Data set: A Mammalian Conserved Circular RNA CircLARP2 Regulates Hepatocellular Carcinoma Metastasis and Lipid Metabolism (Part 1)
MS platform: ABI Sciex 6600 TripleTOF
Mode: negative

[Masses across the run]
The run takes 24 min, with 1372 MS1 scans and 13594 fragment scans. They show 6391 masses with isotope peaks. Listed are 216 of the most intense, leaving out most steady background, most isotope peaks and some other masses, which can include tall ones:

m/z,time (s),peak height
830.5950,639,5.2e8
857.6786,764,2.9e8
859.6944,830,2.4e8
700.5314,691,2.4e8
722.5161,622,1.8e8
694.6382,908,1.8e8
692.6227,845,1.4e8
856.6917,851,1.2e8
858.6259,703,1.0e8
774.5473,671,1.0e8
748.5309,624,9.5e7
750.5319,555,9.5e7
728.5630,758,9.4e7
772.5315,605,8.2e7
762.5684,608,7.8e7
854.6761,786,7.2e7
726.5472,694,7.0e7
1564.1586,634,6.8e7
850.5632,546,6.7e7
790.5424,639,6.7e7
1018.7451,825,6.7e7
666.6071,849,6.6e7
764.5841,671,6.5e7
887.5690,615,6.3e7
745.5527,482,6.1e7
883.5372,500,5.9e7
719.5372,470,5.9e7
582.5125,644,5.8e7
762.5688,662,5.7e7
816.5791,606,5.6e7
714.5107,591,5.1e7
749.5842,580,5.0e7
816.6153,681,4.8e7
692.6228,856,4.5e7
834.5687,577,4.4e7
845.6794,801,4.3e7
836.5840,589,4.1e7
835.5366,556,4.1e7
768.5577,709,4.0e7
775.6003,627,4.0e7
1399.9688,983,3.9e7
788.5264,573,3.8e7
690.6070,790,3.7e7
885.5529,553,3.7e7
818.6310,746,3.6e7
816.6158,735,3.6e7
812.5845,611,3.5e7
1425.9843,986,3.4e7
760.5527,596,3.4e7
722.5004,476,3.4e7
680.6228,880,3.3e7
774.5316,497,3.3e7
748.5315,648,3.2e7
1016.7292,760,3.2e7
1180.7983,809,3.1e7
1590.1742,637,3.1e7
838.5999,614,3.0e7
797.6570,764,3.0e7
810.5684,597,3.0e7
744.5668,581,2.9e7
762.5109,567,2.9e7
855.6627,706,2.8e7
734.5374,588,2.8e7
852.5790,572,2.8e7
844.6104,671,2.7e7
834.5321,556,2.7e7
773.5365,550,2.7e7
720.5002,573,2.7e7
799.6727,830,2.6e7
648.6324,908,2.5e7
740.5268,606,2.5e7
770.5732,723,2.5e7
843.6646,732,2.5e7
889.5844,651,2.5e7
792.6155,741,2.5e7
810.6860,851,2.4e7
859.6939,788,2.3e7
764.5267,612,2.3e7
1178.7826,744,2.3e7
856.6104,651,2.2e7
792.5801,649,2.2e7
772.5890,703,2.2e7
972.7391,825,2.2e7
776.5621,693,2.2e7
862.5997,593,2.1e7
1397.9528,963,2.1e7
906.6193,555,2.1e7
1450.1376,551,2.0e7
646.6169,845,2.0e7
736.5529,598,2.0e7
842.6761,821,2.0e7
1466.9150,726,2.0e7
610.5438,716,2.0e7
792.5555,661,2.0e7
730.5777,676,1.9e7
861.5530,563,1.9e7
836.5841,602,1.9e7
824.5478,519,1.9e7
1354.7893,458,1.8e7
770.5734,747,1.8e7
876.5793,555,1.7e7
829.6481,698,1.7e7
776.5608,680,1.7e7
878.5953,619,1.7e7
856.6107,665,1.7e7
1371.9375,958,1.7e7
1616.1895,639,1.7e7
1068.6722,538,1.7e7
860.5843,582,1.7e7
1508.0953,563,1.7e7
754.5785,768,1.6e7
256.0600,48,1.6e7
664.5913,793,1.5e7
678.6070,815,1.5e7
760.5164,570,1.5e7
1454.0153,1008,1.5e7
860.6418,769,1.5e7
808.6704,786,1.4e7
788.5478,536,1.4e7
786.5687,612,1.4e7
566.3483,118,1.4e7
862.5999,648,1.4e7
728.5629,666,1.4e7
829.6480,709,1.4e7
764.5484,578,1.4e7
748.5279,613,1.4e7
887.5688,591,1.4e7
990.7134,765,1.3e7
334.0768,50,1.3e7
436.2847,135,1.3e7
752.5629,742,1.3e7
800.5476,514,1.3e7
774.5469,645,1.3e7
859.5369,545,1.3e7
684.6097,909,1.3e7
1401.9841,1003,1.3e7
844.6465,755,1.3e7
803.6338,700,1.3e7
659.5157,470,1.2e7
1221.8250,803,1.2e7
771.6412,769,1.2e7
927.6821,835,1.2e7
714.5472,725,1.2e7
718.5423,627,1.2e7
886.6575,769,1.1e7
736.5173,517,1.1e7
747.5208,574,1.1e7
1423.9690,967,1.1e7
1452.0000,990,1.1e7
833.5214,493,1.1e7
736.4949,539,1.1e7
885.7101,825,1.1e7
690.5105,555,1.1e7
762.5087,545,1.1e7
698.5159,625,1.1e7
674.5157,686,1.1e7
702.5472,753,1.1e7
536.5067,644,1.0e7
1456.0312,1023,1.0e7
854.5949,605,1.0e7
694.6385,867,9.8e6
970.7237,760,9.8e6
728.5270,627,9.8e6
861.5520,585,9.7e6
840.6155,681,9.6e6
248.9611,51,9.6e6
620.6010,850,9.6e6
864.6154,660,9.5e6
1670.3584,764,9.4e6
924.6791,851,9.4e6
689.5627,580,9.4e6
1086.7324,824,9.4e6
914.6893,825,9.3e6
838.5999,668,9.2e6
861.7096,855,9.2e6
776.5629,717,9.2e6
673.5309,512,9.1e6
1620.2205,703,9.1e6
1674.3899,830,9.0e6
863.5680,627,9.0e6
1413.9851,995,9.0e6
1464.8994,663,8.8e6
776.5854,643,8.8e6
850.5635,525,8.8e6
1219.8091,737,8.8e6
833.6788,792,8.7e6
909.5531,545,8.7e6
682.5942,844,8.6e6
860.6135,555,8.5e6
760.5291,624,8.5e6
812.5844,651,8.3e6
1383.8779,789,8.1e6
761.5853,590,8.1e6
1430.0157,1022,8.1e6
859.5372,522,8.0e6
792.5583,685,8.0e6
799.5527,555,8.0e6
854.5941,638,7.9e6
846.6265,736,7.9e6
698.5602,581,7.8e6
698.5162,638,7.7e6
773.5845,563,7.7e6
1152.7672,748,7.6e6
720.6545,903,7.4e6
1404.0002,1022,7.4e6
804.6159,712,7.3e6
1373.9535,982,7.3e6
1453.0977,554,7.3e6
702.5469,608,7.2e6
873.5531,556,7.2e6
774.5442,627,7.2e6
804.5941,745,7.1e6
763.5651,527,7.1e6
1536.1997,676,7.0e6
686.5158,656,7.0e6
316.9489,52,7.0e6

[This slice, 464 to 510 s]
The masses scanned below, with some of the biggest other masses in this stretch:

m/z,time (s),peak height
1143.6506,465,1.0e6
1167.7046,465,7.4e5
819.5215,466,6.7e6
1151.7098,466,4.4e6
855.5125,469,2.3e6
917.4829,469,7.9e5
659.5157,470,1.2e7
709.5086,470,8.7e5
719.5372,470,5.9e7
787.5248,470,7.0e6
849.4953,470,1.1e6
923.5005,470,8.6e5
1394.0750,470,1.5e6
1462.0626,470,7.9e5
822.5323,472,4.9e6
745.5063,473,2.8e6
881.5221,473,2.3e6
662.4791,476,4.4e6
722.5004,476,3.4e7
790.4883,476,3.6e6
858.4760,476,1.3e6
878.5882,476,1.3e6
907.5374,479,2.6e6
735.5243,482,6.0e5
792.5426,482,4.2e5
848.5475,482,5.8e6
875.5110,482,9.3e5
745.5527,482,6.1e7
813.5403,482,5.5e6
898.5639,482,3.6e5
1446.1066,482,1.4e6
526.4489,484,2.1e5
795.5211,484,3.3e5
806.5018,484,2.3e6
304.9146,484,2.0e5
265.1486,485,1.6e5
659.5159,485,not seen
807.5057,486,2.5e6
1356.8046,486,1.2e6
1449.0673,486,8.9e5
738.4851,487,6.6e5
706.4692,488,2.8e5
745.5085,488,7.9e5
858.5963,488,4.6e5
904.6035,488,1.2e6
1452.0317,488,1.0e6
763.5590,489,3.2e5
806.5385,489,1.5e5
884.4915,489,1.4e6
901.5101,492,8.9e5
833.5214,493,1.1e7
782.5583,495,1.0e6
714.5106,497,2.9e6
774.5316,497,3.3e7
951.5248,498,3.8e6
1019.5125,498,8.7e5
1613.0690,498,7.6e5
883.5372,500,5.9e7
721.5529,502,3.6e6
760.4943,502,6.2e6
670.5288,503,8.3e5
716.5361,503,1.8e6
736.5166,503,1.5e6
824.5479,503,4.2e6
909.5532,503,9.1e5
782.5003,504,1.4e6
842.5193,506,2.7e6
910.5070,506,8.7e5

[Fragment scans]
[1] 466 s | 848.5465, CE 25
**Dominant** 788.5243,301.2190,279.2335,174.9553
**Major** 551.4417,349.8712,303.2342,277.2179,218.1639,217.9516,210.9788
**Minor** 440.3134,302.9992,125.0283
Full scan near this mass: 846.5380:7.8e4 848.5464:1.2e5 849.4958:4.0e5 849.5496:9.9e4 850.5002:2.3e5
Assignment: PC 38:7, C46H78NO8P, [M+HCOO]-; phosphatidylcholine by its class-specific fragments.
Fragment ions: 277.2179 C18H29O2- | 279.2335 C18H31O2- | 301.2190 C20H29O2- | 303.2342 C20H31O2- | 788.5243 C45H75NO8P-

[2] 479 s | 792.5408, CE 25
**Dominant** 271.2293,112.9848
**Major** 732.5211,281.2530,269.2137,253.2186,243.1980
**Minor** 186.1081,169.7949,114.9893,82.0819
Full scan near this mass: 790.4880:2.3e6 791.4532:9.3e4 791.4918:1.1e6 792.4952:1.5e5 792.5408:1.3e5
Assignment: The ion is C41H79NO11P-. Estimated probability 0.96. The spectrum may be mixed.
Fragment ions: 243.1980 C14H27O3- | 253.2186 C16H29O2- | 269.2137 C16H29O3- | 271.2293 C16H31O3- | 732.5211 C39H75NO9P-

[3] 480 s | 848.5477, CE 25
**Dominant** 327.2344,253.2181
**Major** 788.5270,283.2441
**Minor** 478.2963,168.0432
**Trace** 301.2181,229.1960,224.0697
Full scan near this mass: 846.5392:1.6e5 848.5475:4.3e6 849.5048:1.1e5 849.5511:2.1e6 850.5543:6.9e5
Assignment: Fragments are those of a phosphatidylcholine. Mass fits PC 16:1_22:6, C46H78NO8P, as [M+HCOO]-.
Fragment ions: 168.0432 C4H11NO4P- | 253.2181 C16H29O2- | 283.2441 C21H31- | 327.2344 C22H31O2- | 478.2963 C23H45NO7P- | 788.5270 C45H75NO8P-

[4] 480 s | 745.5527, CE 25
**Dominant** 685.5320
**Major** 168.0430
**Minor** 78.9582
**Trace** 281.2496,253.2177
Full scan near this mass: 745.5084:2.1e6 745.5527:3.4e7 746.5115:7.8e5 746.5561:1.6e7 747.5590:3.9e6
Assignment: Level 3: SM 34:2;O2 | C39H77N2O6P | [M+HCOO]-.
Fragment ions: 168.0430 C4H11NO4P- | 685.5320 C38H74N2O6P-

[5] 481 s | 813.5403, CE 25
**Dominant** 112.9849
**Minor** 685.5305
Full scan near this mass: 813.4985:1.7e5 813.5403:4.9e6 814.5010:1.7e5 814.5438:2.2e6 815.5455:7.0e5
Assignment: Appears at about the same time as scan 4, and together they fit one molecule, C39H77N2O6P, as [M+HCOO]- there and [M+HCOO+HCOONa]- here. So this ion is probably C41H79N2NaO10P-.

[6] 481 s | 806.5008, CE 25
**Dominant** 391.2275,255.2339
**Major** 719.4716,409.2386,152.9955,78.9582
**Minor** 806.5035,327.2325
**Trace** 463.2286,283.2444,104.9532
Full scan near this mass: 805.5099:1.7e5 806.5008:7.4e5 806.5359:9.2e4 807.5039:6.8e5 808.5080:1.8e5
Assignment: [M-H]- of PS 16:0_22:6, C44H74NO10P (rule-based lipid annotation).
Fragment ions: 152.9955 C3H6O5P- | 255.2339 C16H31O2- | 327.2325 C15H36O5P- | 391.2275 C19H36O6P- | 409.2386 C26H33O4- | 806.5035 C44H73NO10P- (precursor)

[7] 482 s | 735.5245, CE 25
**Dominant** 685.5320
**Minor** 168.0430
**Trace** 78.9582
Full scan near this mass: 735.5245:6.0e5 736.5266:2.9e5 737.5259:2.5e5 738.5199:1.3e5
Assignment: Elutes with scan 4, and together they fit one molecule, C39H77N2O6P, as [M+HCOO]- there and [M+Cl]- here. So this ion is probably C39H77ClN2O6P-.

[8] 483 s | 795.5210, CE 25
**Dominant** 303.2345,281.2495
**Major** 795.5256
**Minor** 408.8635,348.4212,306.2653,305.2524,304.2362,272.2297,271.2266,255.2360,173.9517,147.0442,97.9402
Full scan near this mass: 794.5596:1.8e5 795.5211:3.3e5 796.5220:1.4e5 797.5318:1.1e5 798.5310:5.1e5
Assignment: Best ion formula, uncertain: C44H76O10P-. A better scan would help confirm this. Estimated probability 0.88.
Fragment ions: 281.2495 C18H33O2- | 303.2345 C20H31O2- | 795.5256 C44H76O10P- (precursor)

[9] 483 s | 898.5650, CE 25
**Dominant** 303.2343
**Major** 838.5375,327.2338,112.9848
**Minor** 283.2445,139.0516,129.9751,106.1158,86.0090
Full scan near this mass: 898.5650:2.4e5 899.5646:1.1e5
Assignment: phosphatidylcholine; PC 20:4_22:6; C50H80NO8P; [M+HCOO]-. Double-bond positions are not determined.
Fragment ions: 283.2445 C21H31- | 303.2343 C20H31O2- | 327.2338 C22H31O2-

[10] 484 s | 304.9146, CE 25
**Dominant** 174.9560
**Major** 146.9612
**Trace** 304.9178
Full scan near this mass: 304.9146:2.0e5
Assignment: Reads as inorganic or metal-containing ion. Estimated probability 0.65.

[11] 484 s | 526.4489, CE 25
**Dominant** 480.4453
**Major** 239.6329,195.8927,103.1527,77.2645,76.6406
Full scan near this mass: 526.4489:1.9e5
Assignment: The ion is C31H60NO5-. A better scan would help confirm this. Some main peaks are unassigned, so the spectrum may be mixed.

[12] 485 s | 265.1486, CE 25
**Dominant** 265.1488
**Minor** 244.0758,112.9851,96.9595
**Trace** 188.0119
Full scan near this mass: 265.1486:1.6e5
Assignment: Best ion formula, uncertain: C12H25O4S-. A better scan would help confirm this.

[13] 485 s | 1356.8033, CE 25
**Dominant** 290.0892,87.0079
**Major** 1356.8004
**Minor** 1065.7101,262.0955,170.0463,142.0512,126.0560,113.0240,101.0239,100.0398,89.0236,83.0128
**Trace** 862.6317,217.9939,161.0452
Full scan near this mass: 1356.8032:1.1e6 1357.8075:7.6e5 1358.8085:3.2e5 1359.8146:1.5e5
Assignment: Best ion formula, uncertain: C65H118N3O26-. Estimated probability 0.66.
Fragment ions: 100.0398 C4H6NO2- | 101.0239 C4H5O3- | 113.0240 C5H5O3- | 126.0560 C6H8NO2- | 142.0512 C6H8NO3- | 161.0452 C6H9O5- | 170.0463 C7H8NO4- | 217.9939 C6H4NO8- | 290.0892 C11H16NO8- | 1356.8004 C65H118N3O26- (precursor)

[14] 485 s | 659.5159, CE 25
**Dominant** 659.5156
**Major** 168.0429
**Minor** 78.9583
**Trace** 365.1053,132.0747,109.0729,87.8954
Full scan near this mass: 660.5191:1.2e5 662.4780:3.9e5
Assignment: Ion C36H72N2O6P-, likely [M-H]- of C36H73N2O6P; structure open. Estimated probability 0.81.
Fragment ions: 168.0429 C4H11NO4P- | 659.5156 C36H72N2O6P- (precursor)
Chance of each structure for C36H73N2O6P [M-H]-: 0.11 CCCC(C)(C)CC(C)(C)CCC=CC(O)C(C)(COP(=O)(O)OCCN(C)C)NC(=O)CCCC(C)(C)CC(C)(C)CCC | 0.89 none of these

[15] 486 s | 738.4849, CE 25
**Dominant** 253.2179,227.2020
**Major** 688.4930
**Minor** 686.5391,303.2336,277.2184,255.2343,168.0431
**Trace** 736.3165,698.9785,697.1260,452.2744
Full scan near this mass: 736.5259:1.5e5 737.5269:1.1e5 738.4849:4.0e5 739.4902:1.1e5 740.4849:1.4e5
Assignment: Ion C38H74ClNO8P-, likely [M+Cl]- of C38H74NO8P; structure open. Estimated probability 0.86. Likely class: Glycerophospholipids.
Fragment ions: 227.2020 C14H27O2- | 253.2179 C16H29O2- | 255.2343 C16H31O2- | 277.2184 C18H29O2- | 303.2336 C20H31O2-

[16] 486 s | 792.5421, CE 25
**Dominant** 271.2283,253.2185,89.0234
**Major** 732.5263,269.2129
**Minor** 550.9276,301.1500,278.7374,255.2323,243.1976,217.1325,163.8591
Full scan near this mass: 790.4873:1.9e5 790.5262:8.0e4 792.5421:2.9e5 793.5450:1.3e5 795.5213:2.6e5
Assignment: Ion C41H79NO11P-, likely [M+HCOO]- of C40H78NO9P; structure open. Estimated probability 0.83. Likely class: Glycerophospholipids.
Fragment ions: 243.1976 C14H27O3- | 253.2185 C16H29O2- | 269.2129 C16H29O3- | 271.2283 C16H31O3-

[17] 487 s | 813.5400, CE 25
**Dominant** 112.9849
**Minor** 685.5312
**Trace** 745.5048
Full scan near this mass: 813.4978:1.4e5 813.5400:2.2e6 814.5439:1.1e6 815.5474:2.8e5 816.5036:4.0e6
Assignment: Appears at about the same time as scan 4, and together they fit one molecule, C39H77N2O6P, as [M+HCOO]- there and [M+HCOO+HCOONa]- here. The ion is then C41H79N2NaO10P-.

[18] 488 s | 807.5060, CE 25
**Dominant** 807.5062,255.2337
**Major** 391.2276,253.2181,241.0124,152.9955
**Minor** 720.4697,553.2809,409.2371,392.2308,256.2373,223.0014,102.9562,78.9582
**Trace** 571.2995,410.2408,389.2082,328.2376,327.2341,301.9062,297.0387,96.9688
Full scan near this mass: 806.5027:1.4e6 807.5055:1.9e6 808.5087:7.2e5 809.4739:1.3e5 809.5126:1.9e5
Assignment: Lipid: PI 16:0_16:1 (C41H77O13P, [M-H]-).
Fragment ions: 152.9955 C3H6O5P- | 223.0014 C6H8O7P- | 241.0124 C6H10O8P- | 253.2181 C16H29O2- | 255.2337 C16H31O2- | 297.0387 C9H14O9P- | 327.2341 C22H31O2- | 391.2276 C19H36O6P- | 409.2371 C19H38O7P- | 553.2809 C25H46O11P- | 807.5062 C41H76O13P- (precursor)

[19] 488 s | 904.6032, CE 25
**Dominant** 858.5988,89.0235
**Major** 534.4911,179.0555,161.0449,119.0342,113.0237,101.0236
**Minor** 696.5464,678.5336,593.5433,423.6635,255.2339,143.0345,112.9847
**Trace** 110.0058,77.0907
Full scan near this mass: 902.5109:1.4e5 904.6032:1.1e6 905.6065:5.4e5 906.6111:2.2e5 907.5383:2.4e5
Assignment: The ion is C47H86NO15-.

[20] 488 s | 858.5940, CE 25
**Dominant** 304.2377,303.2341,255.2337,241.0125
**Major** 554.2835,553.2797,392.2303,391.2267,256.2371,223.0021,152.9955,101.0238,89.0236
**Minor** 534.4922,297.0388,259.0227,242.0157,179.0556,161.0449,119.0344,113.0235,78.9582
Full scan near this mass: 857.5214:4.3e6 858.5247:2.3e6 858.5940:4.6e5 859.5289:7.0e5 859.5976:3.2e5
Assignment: Comes out with scan 19, which has this ion among its fragments, so it may be a piece formed before the scan. Going by this scan only: Best ion formula, uncertain: C46H84NO13-. The spectrum may be mixed.

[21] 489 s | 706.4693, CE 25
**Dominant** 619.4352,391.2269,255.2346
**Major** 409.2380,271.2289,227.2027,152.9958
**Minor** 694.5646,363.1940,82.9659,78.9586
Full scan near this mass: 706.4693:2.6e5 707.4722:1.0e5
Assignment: PS 14:0_16:0, C36H70NO10P, [M-H]-; phosphatidylserine by its class-specific fragments.
Fragment ions: 78.9586 O3P- | 152.9958 C3H6O5P- | 227.2027 C14H27O2- | 255.2346 C16H31O2- | 271.2289 C16H31O3- | 391.2269 C19H36O6P- | 409.2380 C19H38O7P- | 619.4352 C33H64O8P-

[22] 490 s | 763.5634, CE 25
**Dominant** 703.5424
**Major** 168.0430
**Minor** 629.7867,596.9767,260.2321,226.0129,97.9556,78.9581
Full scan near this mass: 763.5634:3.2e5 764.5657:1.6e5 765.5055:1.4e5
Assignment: Ion C40H80N2O9P-, likely [M+HCOO]- of C39H79N2O7P; structure open. Estimated probability 0.89.
Fragment ions: 168.0430 C4H11NO4P- | 226.0129 C5H9NO7P- | 703.5424 C38H76N2O7P-

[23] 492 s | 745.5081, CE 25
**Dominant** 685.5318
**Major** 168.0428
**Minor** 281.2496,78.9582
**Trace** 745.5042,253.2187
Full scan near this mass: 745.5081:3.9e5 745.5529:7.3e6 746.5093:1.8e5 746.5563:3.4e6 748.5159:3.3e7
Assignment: Best ion formula, uncertain: C40H74O10P-. A better scan would help confirm this. The spectrum may be mixed.

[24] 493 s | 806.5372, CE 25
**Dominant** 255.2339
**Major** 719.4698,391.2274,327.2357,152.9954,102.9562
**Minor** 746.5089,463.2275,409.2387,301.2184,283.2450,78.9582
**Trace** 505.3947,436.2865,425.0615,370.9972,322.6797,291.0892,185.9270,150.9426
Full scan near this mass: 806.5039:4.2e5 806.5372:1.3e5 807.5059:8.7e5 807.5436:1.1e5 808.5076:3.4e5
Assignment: Best ion formula, uncertain: C45H77NO9P-. This ion alone may not settle the call. Estimated probability 0.65. The spectrum may be mixed.
Fragment ions: 152.9954 C3H6O5P- | 255.2339 C16H31O2- | 301.2184 C20H29O2- | 391.2274 C19H36O6P- | 409.2387 C26H33O4- | 436.2865 C28H38NO3- | 463.2275 C25H36O6P- | 719.4698 C41H68O8P-

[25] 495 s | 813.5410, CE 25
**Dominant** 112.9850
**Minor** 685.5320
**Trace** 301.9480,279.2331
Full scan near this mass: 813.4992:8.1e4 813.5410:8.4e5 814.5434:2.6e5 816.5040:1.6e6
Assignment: This mass peaks at the same time as that of scan 4, and the two masses fit one molecule, C39H77N2O6P, as [M+HCOO]- there and [M+HCOO+HCOONa]- here. That would make the ion C41H79N2NaO10P-.

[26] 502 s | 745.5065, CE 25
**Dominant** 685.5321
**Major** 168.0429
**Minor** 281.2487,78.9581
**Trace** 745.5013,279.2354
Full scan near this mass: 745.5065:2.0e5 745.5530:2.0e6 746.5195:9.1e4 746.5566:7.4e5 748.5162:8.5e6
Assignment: The ion is C40H74O10P-. A better scan would help confirm this. The spectrum may be mixed.

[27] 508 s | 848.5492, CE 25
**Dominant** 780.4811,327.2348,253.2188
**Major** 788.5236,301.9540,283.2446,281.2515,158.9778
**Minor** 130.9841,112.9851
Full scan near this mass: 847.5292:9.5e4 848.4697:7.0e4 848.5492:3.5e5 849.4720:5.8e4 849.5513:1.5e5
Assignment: The fragments point to phosphatidylcholine: PC 16:1_22:6, C46H78NO8P, [M+HCOO]-.
Fragment ions: 253.2188 C16H29O2- | 283.2446 C21H31- | 327.2348 C22H31O2-

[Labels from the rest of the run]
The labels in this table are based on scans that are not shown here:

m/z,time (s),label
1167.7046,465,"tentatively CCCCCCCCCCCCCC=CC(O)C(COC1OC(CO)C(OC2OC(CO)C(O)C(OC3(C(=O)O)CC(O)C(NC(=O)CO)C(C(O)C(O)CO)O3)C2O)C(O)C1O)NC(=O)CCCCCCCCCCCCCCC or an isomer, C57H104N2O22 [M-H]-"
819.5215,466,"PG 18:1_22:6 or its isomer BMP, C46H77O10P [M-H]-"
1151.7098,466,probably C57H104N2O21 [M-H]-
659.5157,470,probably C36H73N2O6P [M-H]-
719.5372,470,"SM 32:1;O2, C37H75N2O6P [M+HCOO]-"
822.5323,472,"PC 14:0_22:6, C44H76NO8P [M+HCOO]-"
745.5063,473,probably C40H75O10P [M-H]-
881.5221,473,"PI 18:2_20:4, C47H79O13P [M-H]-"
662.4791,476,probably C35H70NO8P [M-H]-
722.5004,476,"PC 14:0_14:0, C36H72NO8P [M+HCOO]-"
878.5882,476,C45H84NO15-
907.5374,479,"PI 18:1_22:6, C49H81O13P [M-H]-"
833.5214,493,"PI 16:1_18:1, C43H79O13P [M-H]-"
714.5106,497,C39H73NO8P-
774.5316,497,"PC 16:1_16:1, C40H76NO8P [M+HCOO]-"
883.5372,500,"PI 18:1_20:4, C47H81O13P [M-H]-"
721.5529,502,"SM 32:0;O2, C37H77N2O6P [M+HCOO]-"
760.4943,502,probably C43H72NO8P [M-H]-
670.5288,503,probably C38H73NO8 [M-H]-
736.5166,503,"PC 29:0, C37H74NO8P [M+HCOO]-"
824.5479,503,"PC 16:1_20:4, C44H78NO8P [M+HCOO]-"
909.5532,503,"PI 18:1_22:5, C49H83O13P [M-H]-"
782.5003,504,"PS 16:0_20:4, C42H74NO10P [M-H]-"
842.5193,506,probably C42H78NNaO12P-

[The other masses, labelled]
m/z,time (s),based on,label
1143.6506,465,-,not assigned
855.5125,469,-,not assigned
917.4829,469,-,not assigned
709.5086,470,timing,probably [M+Cl]- of the molecule that gives 719.5372 (SM 32:1;O2)
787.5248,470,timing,probably [M+HCOO+HCOONa]- of the molecule that gives 719.5372 (SM 32:1;O2)
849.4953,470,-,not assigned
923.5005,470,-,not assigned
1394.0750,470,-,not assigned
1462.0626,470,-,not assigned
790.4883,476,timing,probably [M+HCOO+HCOONa]- of the molecule that gives 722.5004 (PC 14:0_14:0)
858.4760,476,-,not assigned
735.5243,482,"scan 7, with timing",probably [M+Cl]- of the molecule that gives 745.5527 (SM 34:2;O2)
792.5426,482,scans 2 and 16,probably C40H78NO9P [M+HCOO]-
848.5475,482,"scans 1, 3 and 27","PC 38:7, C46H78NO8P [M+HCOO]-"
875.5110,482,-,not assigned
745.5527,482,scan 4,"SM 34:2;O2, C39H77N2O6P [M+HCOO]-"
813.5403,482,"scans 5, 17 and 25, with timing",probably [M+HCOO+HCOONa]- of the molecule that gives 745.5527 (SM 34:2;O2)
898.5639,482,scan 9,"PC 20:4_22:6, C50H80NO8P [M+HCOO]-"
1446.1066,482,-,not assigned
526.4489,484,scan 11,probably C31H60NO5- (the spectrum may be mixed)
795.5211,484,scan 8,tentatively C44H76O10P-
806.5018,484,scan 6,"PS 16:0_22:6, C44H74NO10P [M-H]-"
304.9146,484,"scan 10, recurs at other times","probably an inorganic or metal-containing ion (perhaps background, or a peak's tail)"
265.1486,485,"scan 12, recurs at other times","tentatively C12H25O4S- (perhaps background, or a peak's tail)"
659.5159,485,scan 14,"probably C36H73N2O6P [M-H]- (not in the survey scan, so doubtful)"
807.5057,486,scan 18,"PI 16:0_16:1, C41H77O13P [M-H]-"
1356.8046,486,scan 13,tentatively C65H118N3O26-
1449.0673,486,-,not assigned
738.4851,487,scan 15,probably C38H74NO8P [M+Cl]-
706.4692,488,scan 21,"PS 14:0_16:0, C36H70NO10P [M-H]-"
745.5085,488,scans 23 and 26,tentatively C40H74O10P- (the spectrum may be mixed)
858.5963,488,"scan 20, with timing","C46H84NO13-, probably an in-source fragment of the molecule that gives 904.6035 (C47H86NO15-)"
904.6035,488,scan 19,probably C47H86NO15-
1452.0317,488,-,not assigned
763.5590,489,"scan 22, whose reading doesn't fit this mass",not assigned
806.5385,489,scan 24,tentatively C45H77NO9P- (the spectrum may be mixed)
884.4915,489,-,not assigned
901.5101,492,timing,probably [M-H+HCOONa]- of the molecule that gives 833.5214 (PI 16:1_18:1)
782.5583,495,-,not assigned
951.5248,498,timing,probably [M-H+HCOONa]- of the molecule that gives 883.5372 (PI 18:1_20:4)
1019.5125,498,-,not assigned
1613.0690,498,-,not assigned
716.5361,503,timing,probably [M+HCOO]- of the molecule that gives 670.5288 (C38H73NO8)
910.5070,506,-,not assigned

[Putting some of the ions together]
- At 470 s, 3 masses probably come from one molecule, SM 32:1;O2 (C37H75N2O6P): 719.5372 [M+HCOO]-, 709.5086 [M+Cl]- and 787.5248 [M+HCOO+HCOONa]-.
- At 476 s, 2 masses probably come from one molecule, PC 14:0_14:0 (C36H72NO8P): 722.5004 [M+HCOO]- and 790.4883 [M+HCOO+HCOONa]-.
- At 482 s, 3 masses probably come from one molecule, SM 34:2;O2 (C39H77N2O6P): 745.5527 [M+HCOO]-, 735.5243 [M+Cl]- and 813.5403 [M+HCOO+HCOONa]-.
- At 493 s, 2 masses probably come from one molecule, PI 16:1_18:1 (C43H79O13P): 833.5214 [M-H]- and 901.5101 [M-H+HCOONa]-.
- At 500 s, 2 masses probably come from one molecule, PI 18:1_20:4 (C47H81O13P): 883.5372 [M-H]- and 951.5248 [M-H+HCOONa]-.
- At 503 s, 2 masses probably come from one molecule, C38H73NO8: 670.5288 [M-H]- and 716.5361 [M+HCOO]-.